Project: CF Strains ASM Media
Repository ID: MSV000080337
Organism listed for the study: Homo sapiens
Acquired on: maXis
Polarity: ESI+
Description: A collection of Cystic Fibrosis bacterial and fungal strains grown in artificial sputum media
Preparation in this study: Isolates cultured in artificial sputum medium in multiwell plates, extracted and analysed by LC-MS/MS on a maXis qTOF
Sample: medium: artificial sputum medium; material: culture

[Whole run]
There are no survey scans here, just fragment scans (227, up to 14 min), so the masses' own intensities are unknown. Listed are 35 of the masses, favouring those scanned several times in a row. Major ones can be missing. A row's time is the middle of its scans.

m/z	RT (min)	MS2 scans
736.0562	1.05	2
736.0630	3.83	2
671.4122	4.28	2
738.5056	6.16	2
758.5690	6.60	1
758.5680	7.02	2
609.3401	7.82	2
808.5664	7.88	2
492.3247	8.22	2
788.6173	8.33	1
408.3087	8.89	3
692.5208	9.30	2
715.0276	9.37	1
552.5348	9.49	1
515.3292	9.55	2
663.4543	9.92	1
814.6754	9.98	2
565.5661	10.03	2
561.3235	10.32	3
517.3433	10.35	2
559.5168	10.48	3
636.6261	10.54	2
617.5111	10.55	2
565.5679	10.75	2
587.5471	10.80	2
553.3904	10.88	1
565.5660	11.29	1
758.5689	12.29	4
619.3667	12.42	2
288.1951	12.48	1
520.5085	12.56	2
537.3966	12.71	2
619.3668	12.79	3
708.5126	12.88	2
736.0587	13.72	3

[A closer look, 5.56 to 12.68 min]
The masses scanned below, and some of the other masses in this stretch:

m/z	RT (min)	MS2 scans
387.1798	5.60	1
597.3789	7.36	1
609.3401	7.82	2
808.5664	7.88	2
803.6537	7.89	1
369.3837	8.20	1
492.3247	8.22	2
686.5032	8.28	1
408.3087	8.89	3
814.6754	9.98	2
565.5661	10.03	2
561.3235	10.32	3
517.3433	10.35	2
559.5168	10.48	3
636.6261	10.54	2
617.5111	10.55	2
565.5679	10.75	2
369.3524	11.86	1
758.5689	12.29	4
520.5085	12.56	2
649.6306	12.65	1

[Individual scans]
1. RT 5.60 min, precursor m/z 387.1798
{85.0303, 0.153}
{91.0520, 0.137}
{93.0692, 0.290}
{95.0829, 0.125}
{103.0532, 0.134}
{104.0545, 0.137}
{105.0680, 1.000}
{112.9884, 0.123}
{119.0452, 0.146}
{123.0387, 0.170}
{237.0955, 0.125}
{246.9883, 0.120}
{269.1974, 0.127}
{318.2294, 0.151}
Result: Best ion formula, uncertain: C22H27O6+. A better scan would help confirm this. Some main peaks are unassigned, so the spectrum may be mixed.

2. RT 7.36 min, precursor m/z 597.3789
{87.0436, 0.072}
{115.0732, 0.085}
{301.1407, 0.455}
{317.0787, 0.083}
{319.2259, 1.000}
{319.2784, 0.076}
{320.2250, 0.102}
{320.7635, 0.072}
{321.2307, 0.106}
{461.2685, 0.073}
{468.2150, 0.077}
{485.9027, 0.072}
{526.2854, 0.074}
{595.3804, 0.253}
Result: Best ion formula, uncertain: C36H53O7+. Estimated probability 0.58.
Assigned peaks:
  87.0436: C4H7O2+
  317.0787: C20H13O4+
  319.2259: C20H31O3+

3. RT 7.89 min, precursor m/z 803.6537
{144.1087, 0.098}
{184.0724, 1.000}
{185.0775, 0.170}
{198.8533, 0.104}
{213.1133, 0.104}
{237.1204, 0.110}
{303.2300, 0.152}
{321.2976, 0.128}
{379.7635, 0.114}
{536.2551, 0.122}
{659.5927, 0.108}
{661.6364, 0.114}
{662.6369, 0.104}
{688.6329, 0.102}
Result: Losses from the precursor: C2H8NO4P to 662.6369.

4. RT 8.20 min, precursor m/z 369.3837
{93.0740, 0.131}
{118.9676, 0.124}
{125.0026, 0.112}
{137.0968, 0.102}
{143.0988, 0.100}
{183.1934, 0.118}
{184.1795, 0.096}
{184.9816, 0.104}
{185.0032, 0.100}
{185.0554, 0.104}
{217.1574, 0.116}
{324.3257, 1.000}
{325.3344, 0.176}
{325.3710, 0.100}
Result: C23H49N2O+; most likely C23H48N2O as [M+H]+. No structure assigned. Estimated probability 0.87.
Assigned peaks:
  137.0968: C9H13O+
  324.3257: C21H42NO+ loss of C2H7N
Structure candidates for C23H48N2O [M+H]+, most likely first:
  0.38 Stearamidopropyl dimethylamine, CCCCCCCCCCCCCCCCCC(=O)NCCCN(C)C
  0.13 N-[3-(dimethylamino)propyl]-16-methylheptadecanamide, CC(C)CCCCCCCCCCCCCCC(=O)NCCCN(C)C
  0.49 other

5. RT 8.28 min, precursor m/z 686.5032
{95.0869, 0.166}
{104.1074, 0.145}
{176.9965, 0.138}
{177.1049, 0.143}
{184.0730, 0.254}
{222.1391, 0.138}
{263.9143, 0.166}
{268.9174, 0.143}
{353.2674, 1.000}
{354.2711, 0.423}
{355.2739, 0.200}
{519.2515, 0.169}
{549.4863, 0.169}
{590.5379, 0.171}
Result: By mass alone: 104.1074 C5H14NO+, 95.0869 C7H11+.

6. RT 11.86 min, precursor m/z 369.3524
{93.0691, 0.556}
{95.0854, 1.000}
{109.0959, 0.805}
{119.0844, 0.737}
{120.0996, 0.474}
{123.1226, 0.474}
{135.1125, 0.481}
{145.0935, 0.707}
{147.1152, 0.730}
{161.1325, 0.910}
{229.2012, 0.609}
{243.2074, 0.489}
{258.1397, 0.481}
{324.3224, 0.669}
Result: Best ion formula, uncertain: C27H45+. Some main peaks are unassigned, so the spectrum may be mixed.

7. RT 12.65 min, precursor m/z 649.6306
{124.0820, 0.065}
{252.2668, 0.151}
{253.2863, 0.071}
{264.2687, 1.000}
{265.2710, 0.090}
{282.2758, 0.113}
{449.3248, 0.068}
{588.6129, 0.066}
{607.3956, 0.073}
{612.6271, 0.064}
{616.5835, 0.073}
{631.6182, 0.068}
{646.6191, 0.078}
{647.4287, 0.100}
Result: A weak lead: Cer 42:2;O2, C42H81NO3, [M+H]+. What was isolated is the M+1 isotope of that ion. Estimated probability 0.57.

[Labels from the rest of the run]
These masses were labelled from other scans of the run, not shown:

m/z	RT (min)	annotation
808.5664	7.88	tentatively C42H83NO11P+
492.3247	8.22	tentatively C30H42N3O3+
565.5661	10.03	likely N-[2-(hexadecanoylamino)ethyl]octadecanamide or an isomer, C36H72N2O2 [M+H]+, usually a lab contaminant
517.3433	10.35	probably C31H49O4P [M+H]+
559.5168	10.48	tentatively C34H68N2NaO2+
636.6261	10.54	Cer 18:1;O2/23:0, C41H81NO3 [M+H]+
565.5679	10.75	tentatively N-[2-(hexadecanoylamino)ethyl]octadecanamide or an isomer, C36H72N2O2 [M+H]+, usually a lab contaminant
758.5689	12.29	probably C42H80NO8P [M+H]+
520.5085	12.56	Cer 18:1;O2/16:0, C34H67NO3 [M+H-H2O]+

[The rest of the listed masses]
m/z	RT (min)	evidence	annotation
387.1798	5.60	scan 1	tentatively C22H27O6+ (the spectrum may be mixed)
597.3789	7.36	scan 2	tentatively C36H53O7+
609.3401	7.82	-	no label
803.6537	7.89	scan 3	no label
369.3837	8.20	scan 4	probably C23H48N2O [M+H]+
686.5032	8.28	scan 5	no label
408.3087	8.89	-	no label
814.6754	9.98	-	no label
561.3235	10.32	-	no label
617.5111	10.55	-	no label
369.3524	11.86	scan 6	tentatively C27H45+ (the spectrum may be mixed)
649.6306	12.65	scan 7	perhaps an isotope peak of C42H82NO3+